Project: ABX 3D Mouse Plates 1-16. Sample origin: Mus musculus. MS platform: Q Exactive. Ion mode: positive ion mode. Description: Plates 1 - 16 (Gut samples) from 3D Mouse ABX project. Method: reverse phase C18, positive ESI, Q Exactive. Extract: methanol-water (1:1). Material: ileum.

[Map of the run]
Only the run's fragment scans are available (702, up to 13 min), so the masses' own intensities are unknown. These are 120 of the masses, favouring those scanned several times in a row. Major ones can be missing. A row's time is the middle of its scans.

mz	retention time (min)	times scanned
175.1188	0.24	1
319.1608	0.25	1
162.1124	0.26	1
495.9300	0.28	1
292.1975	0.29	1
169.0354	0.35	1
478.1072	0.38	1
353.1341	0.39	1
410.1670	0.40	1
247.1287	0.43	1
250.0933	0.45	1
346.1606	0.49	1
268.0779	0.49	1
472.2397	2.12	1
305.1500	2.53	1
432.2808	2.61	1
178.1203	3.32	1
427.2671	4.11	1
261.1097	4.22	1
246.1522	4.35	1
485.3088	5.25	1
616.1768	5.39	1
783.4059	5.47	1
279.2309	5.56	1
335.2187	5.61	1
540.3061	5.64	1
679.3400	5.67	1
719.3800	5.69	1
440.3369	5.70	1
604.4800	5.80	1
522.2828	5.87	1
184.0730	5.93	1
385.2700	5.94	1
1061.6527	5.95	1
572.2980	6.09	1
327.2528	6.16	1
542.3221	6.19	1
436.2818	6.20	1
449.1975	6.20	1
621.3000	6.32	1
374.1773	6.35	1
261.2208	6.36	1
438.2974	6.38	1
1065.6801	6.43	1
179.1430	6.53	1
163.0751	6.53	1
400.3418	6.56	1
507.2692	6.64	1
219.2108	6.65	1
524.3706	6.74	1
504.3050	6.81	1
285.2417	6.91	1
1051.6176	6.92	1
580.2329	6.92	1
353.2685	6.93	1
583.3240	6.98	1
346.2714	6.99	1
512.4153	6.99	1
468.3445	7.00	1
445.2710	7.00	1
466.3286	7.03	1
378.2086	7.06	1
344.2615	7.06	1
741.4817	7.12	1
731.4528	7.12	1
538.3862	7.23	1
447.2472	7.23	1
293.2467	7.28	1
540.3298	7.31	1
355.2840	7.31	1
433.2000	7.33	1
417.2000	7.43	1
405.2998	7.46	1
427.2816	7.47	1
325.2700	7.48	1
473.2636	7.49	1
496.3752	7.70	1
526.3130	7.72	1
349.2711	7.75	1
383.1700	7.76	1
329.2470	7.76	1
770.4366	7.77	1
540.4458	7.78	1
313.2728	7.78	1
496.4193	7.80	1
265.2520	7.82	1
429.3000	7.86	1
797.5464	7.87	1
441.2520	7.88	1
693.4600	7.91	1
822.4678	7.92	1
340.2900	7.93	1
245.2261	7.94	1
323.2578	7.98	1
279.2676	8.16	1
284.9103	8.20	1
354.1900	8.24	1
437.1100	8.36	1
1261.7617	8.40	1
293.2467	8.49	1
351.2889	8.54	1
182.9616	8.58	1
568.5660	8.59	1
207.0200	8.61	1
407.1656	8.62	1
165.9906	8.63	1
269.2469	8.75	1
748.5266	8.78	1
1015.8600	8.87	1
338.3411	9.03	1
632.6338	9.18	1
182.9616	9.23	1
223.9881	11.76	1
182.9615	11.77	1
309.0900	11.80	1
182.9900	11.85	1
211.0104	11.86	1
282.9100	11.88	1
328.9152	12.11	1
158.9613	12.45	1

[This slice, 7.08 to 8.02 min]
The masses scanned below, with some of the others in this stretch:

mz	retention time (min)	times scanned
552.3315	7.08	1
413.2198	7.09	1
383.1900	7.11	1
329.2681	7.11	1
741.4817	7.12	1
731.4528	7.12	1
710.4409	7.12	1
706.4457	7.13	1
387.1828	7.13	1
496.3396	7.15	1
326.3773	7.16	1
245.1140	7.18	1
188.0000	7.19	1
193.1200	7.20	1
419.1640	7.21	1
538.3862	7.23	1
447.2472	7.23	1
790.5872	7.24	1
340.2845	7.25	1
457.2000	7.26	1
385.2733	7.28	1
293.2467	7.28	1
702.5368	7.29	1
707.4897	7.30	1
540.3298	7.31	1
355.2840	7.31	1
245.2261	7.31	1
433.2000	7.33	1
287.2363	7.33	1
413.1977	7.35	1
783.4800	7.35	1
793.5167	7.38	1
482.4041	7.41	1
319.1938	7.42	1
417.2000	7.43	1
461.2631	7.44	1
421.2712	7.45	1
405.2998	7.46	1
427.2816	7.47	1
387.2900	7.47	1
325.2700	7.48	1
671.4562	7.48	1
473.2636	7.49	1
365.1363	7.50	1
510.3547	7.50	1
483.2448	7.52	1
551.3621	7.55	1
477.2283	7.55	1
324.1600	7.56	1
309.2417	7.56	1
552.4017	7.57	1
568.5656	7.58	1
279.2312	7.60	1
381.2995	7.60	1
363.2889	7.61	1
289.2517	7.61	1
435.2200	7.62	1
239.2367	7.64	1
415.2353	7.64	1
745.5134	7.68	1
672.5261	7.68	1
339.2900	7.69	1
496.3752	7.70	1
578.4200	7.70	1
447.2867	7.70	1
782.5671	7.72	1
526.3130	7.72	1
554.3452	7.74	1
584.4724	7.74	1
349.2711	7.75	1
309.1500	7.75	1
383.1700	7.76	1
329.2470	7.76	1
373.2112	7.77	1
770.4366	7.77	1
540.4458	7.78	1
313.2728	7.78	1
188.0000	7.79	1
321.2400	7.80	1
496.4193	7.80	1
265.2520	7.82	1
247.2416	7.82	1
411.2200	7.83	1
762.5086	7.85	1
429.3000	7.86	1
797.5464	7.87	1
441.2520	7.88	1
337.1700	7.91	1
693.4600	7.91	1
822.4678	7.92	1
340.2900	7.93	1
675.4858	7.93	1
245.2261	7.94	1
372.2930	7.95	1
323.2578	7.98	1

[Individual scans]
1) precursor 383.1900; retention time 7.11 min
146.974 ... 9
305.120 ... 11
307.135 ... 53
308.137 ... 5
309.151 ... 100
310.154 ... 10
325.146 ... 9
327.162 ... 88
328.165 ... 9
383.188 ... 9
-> Probably not a sample metabolite as such: iron adduct ion, FeC14H37N3O3S+. Estimated probability 0.61.

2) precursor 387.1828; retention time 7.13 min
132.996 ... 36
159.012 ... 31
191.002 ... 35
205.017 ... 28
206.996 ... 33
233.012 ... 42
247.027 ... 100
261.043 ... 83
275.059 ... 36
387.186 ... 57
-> Tentative formulas, best first: C19H31O6S+ 0.25.

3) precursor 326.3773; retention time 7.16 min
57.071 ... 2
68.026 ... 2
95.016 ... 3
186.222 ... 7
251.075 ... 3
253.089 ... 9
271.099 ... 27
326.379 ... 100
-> Ion formula probably C22H48N+.

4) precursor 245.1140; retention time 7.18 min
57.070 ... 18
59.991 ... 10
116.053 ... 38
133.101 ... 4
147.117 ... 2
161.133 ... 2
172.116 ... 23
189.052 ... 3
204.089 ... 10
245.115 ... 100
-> Ion formula probably C11H21N2S2+. Estimated probability 0.84.
Candidates for C11H20N2S2 [M+H]+, with the chance of each:
- CCCCN(CCCC)C(=S)SCC#N (in silico): 0.20
- other: 0.80
Peaks:
- 57.070 C4H9+
- 59.991 CH2NS+
- 116.053 C5H10NS+
- 133.101 C10H13+
- 147.117 C11H15+
- 172.116 C9H18NS+ (loss of C2H3NS)
- 189.052 C7H13N2S2+ (loss of C4H8)
- 204.089 C9H18NS2+ (loss of C2H3N)
- 245.115 precursor

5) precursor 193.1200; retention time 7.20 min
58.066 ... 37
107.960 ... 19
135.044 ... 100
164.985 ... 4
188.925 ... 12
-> Likely formula C12H16O2 ([M+H]+, ion C12H17O2+). Estimated probability 0.83.
Candidates for C12H16O2 [M+H]+, with the chance of each:
- Benzyl isovalerate, CC(C)CC(=O)OCc1ccccc1: 0.23
- cyclododeca-3,11-diene-1,2-dione, O=C1C=CCCCCCCC=CC1=O: 0.08
- [(3R)-4-ethenylideneoct-1-yn-3-yl] acetate, C#CC(OC(C)=O)C(=C=C)CCCC: 0.03
- other: 0.66
Peaks:
- 135.044 C8H7O2+ (loss of C4H10)

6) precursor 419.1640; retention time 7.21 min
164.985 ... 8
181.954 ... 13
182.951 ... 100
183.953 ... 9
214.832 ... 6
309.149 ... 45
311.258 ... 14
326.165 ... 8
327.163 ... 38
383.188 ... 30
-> Neutral losses: HCl to 383.188. Tentative formulas, best first: C23H29Cl2N2O+ 0.10.

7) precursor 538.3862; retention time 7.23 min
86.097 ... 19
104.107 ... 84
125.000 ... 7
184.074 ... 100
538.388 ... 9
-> Fragments are those of a lysophosphatidylcholine. Mass fits LPC 19:0, C27H56NO7P, as [M+H]+.
Peaks:
- 86.097 C5H12N+
- 104.107 C5H14NO+
- 125.000 C2H6O4P+
- 184.074 C5H15NO4P+
- 538.388 precursor

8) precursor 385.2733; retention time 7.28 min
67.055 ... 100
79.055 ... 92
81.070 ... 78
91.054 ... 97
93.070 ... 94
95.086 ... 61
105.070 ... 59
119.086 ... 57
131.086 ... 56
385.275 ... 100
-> The ion is C25H37O3+. Estimated probability 0.99.
Peaks:
- 67.055 C5H7+
- 79.055 C6H7+
- 81.070 C6H9+
- 91.054 C7H7+
- 93.070 C7H9+
- 95.086 C7H11+
- 105.070 C8H9+
- 119.086 C9H11+
- 131.086 C10H11+
- 385.275 precursor

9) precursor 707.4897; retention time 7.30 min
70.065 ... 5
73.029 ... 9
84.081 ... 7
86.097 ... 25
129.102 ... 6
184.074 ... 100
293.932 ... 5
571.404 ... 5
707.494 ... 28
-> Fragments with one fitting formula: 129.102 C6H13N2O+, 86.097 C5H12N+, 84.081 C5H10N+, 73.029 C3H5O2+, 70.065 C4H8N+.

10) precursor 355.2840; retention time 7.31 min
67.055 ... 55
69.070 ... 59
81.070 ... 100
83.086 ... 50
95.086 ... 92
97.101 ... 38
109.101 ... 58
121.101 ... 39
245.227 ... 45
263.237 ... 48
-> Likely formula C21H38O4 ([M+H]+, ion C21H39O4+). Estimated probability 0.95. Class: Fatty Acyls.
Peaks:
- 67.055 C5H7+
- 69.070 C5H9+
- 81.070 C6H9+
- 83.086 C6H11+
- 95.086 C7H11+
- 97.101 C7H13+
- 109.101 C8H13+
- 121.101 C9H13+
- 245.227 C18H29+
- 263.237 C18H31O+ (loss of C3H8O3)

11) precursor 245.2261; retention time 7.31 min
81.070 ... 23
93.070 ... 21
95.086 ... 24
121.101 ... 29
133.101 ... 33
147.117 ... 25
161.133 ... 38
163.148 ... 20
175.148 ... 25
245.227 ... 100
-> The ion is C18H29+. Estimated probability 1.00.
Peaks:
- 81.070 C6H9+
- 93.070 C7H9+
- 95.086 C7H11+
- 121.101 C9H13+
- 133.101 C10H13+
- 147.117 C11H15+ (loss of C7H14)
- 161.133 C12H17+ (loss of C6H12)
- 163.148 C12H19+ (loss of C6H10)
- 175.148 C13H19+ (loss of C5H10)
- 245.227 precursor

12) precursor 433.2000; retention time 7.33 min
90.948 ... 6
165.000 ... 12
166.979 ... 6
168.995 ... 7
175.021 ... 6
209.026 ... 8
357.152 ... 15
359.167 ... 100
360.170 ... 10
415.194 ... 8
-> Probably not a sample metabolite as such: iron adduct ion, FeC18H37N2O6+. Estimated probability 0.57.

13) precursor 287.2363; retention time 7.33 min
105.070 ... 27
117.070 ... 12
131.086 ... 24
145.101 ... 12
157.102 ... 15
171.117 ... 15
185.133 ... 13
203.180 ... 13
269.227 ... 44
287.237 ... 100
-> Likely formula C20H32O2 ([M+H-H2O]+, ion C20H31O+). Estimated probability 0.86.
Peaks:
- 105.070 C8H9+
- 117.070 C9H9+
- 131.086 C10H11+
- 145.101 C11H13+
- 157.102 C12H13+
- 171.117 C13H15+
- 185.133 C14H17+
- 203.180 C15H23+ (loss of C5H8O)
- 269.227 C20H29+ (loss of H2O)
- 287.237 precursor

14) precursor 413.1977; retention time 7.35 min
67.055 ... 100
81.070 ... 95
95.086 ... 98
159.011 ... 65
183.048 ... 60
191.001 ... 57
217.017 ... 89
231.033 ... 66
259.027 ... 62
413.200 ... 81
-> Fragments with one fitting formula: 95.086 C7H11+, 81.070 C6H9+, 67.055 C5H7+. Tentative formulas, best first: C21H33O6S+ 0.08.

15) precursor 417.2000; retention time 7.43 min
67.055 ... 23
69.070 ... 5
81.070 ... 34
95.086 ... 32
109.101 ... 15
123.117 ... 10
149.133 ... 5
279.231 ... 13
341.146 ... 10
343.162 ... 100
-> Fragments with one fitting formula: 123.117 C9H15+, 109.101 C8H13+, 95.086 C7H11+, 81.070 C6H9+, 69.070 C5H9+, 67.055 C5H7+.

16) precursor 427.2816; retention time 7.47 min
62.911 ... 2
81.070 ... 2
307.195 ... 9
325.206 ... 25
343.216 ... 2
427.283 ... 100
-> The ion is C25H40NaO4+. Another ion of the same compound would help confirm this.

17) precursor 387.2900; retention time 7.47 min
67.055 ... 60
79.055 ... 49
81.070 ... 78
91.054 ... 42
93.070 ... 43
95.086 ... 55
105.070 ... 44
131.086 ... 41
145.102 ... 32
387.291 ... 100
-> A weak lead: MG 22:5, C25H40O4, [M+H-H2O]+. Estimated probability 0.59.
Peaks:
- 67.055 C5H7+
- 79.055 C6H7+
- 81.070 C6H9+
- 91.054 C7H7+
- 93.070 C7H9+
- 95.086 C7H11+
- 105.070 C8H9+
- 131.086 C10H11+
- 145.102 C11H13+
- 387.291 precursor

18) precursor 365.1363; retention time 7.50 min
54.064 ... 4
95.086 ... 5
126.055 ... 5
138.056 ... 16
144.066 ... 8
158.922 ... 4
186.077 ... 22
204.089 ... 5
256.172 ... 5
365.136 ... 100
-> Fragments with one fitting formula: 144.066 C6H10NO3+, 138.056 C7H8NO2+, 126.055 C6H8NO2+, 95.086 C7H11+.

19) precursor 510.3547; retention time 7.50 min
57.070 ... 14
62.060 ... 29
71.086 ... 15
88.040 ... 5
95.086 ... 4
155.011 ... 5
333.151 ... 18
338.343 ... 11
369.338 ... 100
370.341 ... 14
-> Lipid: LPE 20:0 (C25H52NO7P, [M+H]+).
Peaks:
- 57.070 C4H9+
- 62.060 C2H8NO+
- 71.086 C5H11+
- 88.040 C3H6NO2+
- 95.086 C7H11+
- 155.011 C3H8O5P+
- 338.343 C22H44NO+
- 369.338 C23H45O3+

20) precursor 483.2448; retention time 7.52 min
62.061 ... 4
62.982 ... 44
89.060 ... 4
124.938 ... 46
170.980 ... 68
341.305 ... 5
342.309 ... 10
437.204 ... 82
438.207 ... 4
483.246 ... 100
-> Neutral losses: C2H6O to 437.204. Fragments with one fitting formula: 89.060 C4H9O2+.

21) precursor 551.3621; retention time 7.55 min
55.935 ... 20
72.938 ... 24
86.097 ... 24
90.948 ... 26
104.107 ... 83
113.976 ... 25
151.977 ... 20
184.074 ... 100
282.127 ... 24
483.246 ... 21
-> Fragments with one fitting formula: 104.107 C5H14NO+, 86.097 C5H12N+.

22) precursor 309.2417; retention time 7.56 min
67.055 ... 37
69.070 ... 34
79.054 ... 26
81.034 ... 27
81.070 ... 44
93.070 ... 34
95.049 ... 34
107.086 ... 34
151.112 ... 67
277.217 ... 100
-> The ion is C19H33O3+. Estimated probability 1.00. Class: Fatty Acyls.
Peaks:
- 67.055 C5H7+
- 69.070 C5H9+
- 79.054 C6H7+
- 81.034 C5H5O+
- 81.070 C6H9+
- 93.070 C7H9+
- 95.049 C6H7O+
- 107.086 C8H11+
- 151.112 C10H15O+
- 277.217 C18H29O2+ (loss of CH4O)

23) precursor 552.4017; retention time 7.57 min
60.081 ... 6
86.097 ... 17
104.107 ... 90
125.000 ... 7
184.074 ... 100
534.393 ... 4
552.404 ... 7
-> Fragments are those of a lysophosphatidylcholine. Mass fits LPC 20:0, C28H58NO7P, as [M+H]+.
Peaks:
- 60.081 C3H10N+
- 86.097 C5H12N+
- 104.107 C5H14NO+
- 125.000 C2H6O4P+
- 184.074 C5H15NO4P+
- 534.393 C28H57NO6P+ (loss of H2O)
- 552.404 precursor

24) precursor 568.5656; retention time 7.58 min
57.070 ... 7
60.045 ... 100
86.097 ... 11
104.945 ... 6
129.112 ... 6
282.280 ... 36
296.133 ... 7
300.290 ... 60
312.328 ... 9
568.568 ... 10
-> Ion formula probably C36H74NO3+. Estimated probability 0.67.
Peaks:
- 57.070 C4H9+
- 60.045 C2H6NO+
- 86.097 C5H12N+
- 282.280 C18H36NO+
- 300.290 C18H38NO2+
- 568.568 precursor

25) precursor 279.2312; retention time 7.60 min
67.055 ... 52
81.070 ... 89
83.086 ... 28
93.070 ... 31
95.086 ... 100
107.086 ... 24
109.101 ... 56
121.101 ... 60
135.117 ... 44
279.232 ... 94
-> The ion is C18H31O2+. Estimated probability 1.00. Class: Fatty Acyls.
Peaks:
- 67.055 C5H7+
- 81.070 C6H9+
- 83.086 C6H11+
- 93.070 C7H9+
- 95.086 C7H11+
- 107.086 C8H11+
- 109.101 C8H13+
- 121.101 C9H13+
- 135.117 C10H15+
- 279.232 precursor

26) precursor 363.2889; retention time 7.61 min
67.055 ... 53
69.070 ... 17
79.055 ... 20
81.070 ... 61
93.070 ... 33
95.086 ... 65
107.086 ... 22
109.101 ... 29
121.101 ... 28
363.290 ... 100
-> The ion is C23H39O3+. Estimated probability 1.00.
Peaks:
- 67.055 C5H7+
- 69.070 C5H9+
- 79.055 C6H7+
- 81.070 C6H9+
- 93.070 C7H9+
- 95.086 C7H11+
- 107.086 C8H11+
- 109.101 C8H13+
- 121.101 C9H13+
- 363.290 precursor

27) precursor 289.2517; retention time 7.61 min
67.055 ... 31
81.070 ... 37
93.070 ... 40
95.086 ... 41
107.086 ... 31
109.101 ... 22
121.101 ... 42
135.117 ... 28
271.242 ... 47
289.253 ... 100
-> The ion is C20H33O+. Estimated probability 1.00. Class: Fatty Acyls.
Peaks:
- 67.055 C5H7+
- 81.070 C6H9+
- 93.070 C7H9+
- 95.086 C7H11+
- 107.086 C8H11+
- 109.101 C8H13+
- 121.101 C9H13+
- 135.117 C10H15+
- 271.242 C20H31+ (loss of H2O)
- 289.253 precursor

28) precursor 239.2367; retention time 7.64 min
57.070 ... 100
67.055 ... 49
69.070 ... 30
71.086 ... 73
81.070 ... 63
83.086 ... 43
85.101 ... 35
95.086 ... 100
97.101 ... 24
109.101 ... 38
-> The ion is C16H31O+. Estimated probability 1.00. Class: Fatty Acyls.
Peaks:
- 57.070 C4H9+
- 67.055 C5H7+
- 69.070 C5H9+
- 71.086 C5H11+
- 81.070 C6H9+
- 83.086 C6H11+
- 85.101 C6H13+
- 95.086 C7H11+
- 97.101 C7H13+
- 109.101 C8H13+

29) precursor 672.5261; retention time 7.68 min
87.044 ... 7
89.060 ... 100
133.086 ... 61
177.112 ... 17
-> Likely formula C34H70O11 ([M+NH4]+, ion C34H74NO11+). Estimated probability 0.91. Class: Organooxygen compounds.
Candidates for C34H70O11 [M+NH4]+, with the chance of each:
- CCCCCCCCCCCCCCOCCOCCOCCOCCOCCOCCOCCOCCOCCOCCO: 0.28
- CCCCCCCCCCCCC(C)OCCOCCOCCOCCOCCOCCOCCOCCOCCOCCO (in silico): 0.05
- other: 0.67
Peaks:
- 87.044 C4H7O2+
- 89.060 C4H9O2+
- 133.086 C6H13O3+
- 177.112 C8H17O4+

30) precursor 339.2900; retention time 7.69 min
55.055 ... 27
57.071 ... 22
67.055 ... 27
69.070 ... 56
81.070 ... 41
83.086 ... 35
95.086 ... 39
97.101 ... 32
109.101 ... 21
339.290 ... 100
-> Likely formula C21H40O4 ([M+H-H2O]+, ion C21H39O3+). Estimated probability 0.98. Class: Glycerolipids.
Peaks:
- 55.055 C4H7+
- 57.071 C4H9+
- 67.055 C5H7+
- 69.070 C5H9+
- 81.070 C6H9+
- 83.086 C6H11+
- 95.086 C7H11+
- 97.101 C7H13+
- 109.101 C8H13+
- 339.290 precursor

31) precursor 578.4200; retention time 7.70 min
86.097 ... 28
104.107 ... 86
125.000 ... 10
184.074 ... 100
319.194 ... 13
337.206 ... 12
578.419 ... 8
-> LPC 22:1, C30H60NO7P, [M+H]+; lysophosphatidylcholine by its class-specific fragments.
Peaks:
- 86.097 C5H12N+
- 104.107 C5H14NO+
- 125.000 C2H6O4P+
- 184.074 C5H15NO4P+
- 578.419 precursor

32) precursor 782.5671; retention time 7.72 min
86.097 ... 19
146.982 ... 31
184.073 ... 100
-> The ion is C42H82NNaO8P+. Estimated probability 0.95.
Peaks:
- 86.097 C5H12N+
- 146.982 C2H5NaO4P+

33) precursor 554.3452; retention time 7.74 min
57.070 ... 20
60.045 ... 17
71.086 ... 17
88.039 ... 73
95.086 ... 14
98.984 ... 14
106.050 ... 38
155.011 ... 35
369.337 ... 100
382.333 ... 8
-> Lipid LPS 20:0 (C26H52NO9P, [M+H]+); chains and positions are not fixed. Estimated probability 0.94.
Peaks:
- 57.070 C4H9+
- 60.045 C2H6NO+
- 71.086 C5H11+
- 88.039 C3H6NO2+
- 95.086 C7H11+
- 98.984 H4O4P+
- 106.050 C3H8NO3+
- 155.011 C3H8O5P+
- 369.337 C23H45O3+
- 382.333 C23H44NO3+

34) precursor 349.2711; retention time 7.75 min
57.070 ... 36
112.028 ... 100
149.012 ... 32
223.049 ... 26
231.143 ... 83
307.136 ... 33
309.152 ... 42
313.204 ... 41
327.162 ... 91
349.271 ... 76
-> Fragments with one fitting formula: 57.070 C4H9+.

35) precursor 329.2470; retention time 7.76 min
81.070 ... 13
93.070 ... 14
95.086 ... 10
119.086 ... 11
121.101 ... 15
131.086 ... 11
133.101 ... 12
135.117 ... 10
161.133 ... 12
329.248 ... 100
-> The ion is C22H33O2+. Estimated probability 1.00. Class: Fatty Acyls.
Peaks:
- 81.070 C6H9+
- 93.070 C7H9+
- 95.086 C7H11+
- 119.086 C9H11+
- 121.101 C9H13+
- 131.086 C10H11+
- 133.101 C10H13+
- 135.117 C10H15+
- 161.133 C12H17+
- 329.248 precursor

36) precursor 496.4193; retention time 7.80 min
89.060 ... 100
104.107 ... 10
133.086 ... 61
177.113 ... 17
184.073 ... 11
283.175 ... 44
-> Likely formula C26H54O7 ([M+NH4]+, ion C26H58NO7+). Estimated probability 0.91. Class: Organooxygen compounds.
Peaks:
- 283.175 C12H27O7+

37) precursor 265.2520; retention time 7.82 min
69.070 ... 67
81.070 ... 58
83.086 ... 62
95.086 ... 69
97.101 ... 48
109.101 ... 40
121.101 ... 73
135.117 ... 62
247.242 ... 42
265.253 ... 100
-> The ion is C18H33O+. Estimated probability 1.00. Class: Fatty Acyls.
Peaks:
- 69.070 C5H9+
- 81.070 C6H9+
- 83.086 C6H11+
- 95.086 C7H11+
- 97.101 C7H13+
- 109.101 C8H13+
- 121.101 C9H13+
- 135.117 C10H15+
- 247.242 C18H31+ (loss of H2O)
- 265.253 precursor

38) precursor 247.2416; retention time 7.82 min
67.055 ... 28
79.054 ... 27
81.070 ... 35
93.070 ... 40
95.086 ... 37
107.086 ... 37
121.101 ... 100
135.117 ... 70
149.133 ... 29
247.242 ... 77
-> The ion is C18H31+. Estimated probability 1.00.
Peaks:
- 67.055 C5H7+
- 79.054 C6H7+
- 81.070 C6H9+
- 93.070 C7H9+
- 95.086 C7H11+
- 107.086 C8H11+
- 121.101 C9H13+
- 135.117 C10H15+
- 149.133 C11H17+ (loss of C7H14)
- 247.242 precursor

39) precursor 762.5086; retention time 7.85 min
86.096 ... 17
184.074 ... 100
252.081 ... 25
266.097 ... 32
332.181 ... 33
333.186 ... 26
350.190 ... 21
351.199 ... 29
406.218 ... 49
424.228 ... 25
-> Precursor ion composition C43H73NO8P+; no structure assigned.
Peaks:
- 86.096 C5H12N+
- 184.074 C5H15NO4P+
- 252.081 C19H10N+
- 266.097 C20H12N+
- 333.186 C23H25O2+
- 350.190 C26H24N+
- 351.199 C26H25N+•
- 406.218 C29H28NO+

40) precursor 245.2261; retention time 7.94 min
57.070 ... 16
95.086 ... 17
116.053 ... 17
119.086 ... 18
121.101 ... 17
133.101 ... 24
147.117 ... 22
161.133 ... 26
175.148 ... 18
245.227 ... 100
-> The ion is C18H29+. Estimated probability 1.00.
Peaks:
- 57.070 C4H9+
- 95.086 C7H11+
- 119.086 C9H11+
- 121.101 C9H13+
- 133.101 C10H13+
- 147.117 C11H15+ (loss of C7H14)
- 161.133 C12H17+ (loss of C6H12)
- 175.148 C13H19+ (loss of C5H10)
- 245.227 precursor

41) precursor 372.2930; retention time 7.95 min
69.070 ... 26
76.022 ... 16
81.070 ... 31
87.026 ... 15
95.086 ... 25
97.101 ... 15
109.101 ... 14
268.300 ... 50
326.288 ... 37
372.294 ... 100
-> Likely formula C21H41NO2S ([M+H]+, ion C21H42NO2S+). Estimated probability 0.87. Class: Carboxylic acids and derivatives.
Candidates for C21H41NO2S [M+H]+, with the chance of each:
- CCCCCCCCCCCCCCCCCC1NC(C(=O)O)CS1 (in silico): 0.20
- other: 0.80
Peaks:
- 69.070 C5H9+
- 76.022 C2H6NS+
- 81.070 C6H9+
- 87.026 C4H7S+
- 95.086 C7H11+
- 97.101 C7H13+
- 109.101 C8H13+
- 268.300 C18H38N+
- 326.288 C20H40NS+ (loss of CH2O2)
- 372.294 precursor

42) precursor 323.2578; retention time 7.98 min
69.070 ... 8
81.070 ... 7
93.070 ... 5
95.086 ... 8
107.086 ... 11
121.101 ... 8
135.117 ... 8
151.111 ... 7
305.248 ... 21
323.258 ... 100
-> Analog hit: FA 18:1 | [M+H-H2O]+ | delta +58.0055 | +C2H2O2. (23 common, 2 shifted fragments) That gives C20H35O3+. The formula is firmer than the structure.
Peaks:
- 69.070 C5H9+
- 81.070 C6H9+
- 93.070 C7H9+
- 95.086 C7H11+
- 107.086 C8H11+
- 121.101 C9H13+
- 135.117 C10H15+
- 305.248 C20H33O2+ (loss of H2O)
- 323.258 precursor

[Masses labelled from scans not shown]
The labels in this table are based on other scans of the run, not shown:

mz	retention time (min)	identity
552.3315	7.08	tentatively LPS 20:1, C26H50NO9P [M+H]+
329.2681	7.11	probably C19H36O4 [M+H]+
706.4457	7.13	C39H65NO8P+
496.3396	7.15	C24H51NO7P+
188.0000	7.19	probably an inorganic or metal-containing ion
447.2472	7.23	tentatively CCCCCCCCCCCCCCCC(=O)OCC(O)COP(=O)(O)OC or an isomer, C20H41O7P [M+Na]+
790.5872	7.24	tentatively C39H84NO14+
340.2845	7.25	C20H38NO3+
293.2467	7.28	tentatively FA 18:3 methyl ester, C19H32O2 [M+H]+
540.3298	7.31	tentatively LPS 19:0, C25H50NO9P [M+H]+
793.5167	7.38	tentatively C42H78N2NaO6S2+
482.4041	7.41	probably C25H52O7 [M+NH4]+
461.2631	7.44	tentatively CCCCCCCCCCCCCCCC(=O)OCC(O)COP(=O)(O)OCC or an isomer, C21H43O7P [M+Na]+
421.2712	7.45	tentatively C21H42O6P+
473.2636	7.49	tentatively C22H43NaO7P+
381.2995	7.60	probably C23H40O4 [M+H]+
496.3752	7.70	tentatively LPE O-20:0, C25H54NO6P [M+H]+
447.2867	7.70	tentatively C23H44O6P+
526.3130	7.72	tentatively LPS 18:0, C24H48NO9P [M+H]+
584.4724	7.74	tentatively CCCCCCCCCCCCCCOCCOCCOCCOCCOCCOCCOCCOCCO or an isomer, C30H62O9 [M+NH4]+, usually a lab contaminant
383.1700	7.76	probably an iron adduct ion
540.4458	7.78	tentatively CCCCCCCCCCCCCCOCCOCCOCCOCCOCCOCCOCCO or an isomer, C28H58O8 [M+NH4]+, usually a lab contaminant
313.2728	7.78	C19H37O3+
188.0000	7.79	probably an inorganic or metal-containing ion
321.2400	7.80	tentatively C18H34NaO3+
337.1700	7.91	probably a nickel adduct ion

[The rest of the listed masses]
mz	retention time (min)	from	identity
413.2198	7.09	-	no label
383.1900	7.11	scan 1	probably an iron adduct ion
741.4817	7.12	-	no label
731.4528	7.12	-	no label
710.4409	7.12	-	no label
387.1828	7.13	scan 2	no label
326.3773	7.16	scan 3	tentatively C22H48N+
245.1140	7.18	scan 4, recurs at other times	tentatively C11H21N2S2+ (perhaps background, or a peak's tail)
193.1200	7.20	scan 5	probably C12H16O2 [M+H]+
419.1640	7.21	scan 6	no label
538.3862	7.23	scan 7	LPC 19:0, C27H56NO7P [M+H]+
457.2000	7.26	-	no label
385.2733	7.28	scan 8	C25H37O3+
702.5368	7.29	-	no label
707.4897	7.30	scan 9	no label
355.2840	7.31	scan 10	probably C21H38O4 [M+H]+
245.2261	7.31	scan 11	C18H29+
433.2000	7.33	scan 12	probably an iron adduct ion
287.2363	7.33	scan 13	probably C20H32O2 [M+H-H2O]+
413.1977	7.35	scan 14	no label
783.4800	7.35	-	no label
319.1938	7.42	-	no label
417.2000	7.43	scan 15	no label
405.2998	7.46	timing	probably [M+H]+ of the molecule that gives 387.2900 (tentatively MG 22:5)
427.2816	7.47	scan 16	probably C25H40NaO4+
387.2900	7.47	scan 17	tentatively MG 22:5, C25H40O4 [M+H-H2O]+
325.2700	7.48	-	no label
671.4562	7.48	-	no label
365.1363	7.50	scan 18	no label
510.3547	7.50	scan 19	LPE 20:0, C25H52NO7P [M+H]+
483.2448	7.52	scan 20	no label
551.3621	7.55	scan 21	no label
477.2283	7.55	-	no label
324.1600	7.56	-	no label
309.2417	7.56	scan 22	C19H33O3+
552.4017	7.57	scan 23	LPC 20:0, C28H58NO7P [M+H]+
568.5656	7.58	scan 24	tentatively C36H74NO3+
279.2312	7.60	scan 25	C18H31O2+
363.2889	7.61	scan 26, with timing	probably [M+H-H2O]+ of the molecule that gives 381.2995 (C23H40O4)
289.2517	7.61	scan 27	C20H33O+
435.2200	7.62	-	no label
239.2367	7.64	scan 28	C16H31O+
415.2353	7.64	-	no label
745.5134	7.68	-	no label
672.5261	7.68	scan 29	probably C34H70O11 [M+NH4]+, in a PEG-type series, so probably a contaminant
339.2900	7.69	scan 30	probably C21H40O4 [M+H-H2O]+
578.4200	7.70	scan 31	LPC 22:1, C30H60NO7P [M+H]+
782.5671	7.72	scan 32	C42H82NNaO8P+
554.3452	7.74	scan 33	LPS 20:0, C26H52NO9P [M+H]+
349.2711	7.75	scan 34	no label
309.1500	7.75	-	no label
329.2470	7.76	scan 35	C22H33O2+
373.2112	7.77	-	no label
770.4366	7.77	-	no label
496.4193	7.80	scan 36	probably C26H54O7 [M+NH4]+, in a PEG-type series, so probably a contaminant
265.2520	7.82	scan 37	C18H33O+
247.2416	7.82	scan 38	C18H31+
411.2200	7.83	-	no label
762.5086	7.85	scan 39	C43H73NO8P+
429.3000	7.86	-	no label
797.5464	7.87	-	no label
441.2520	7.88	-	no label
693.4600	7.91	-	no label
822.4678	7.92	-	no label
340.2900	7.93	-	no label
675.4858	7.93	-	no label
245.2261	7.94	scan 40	C18H29+
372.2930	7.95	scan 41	probably C21H41NO2S [M+H]+
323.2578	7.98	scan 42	C20H35O3+

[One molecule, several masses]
- At 7.47 min, 2 masses probably come from one molecule, tentatively MG 22:5 (C25H40O4): 387.2900 [M+H-H2O]+ and 405.2998 [M+H]+.
- At 7.60 min, 2 masses probably come from one molecule, C23H40O4: 381.2995 [M+H]+ and 363.2889 [M+H-H2O]+.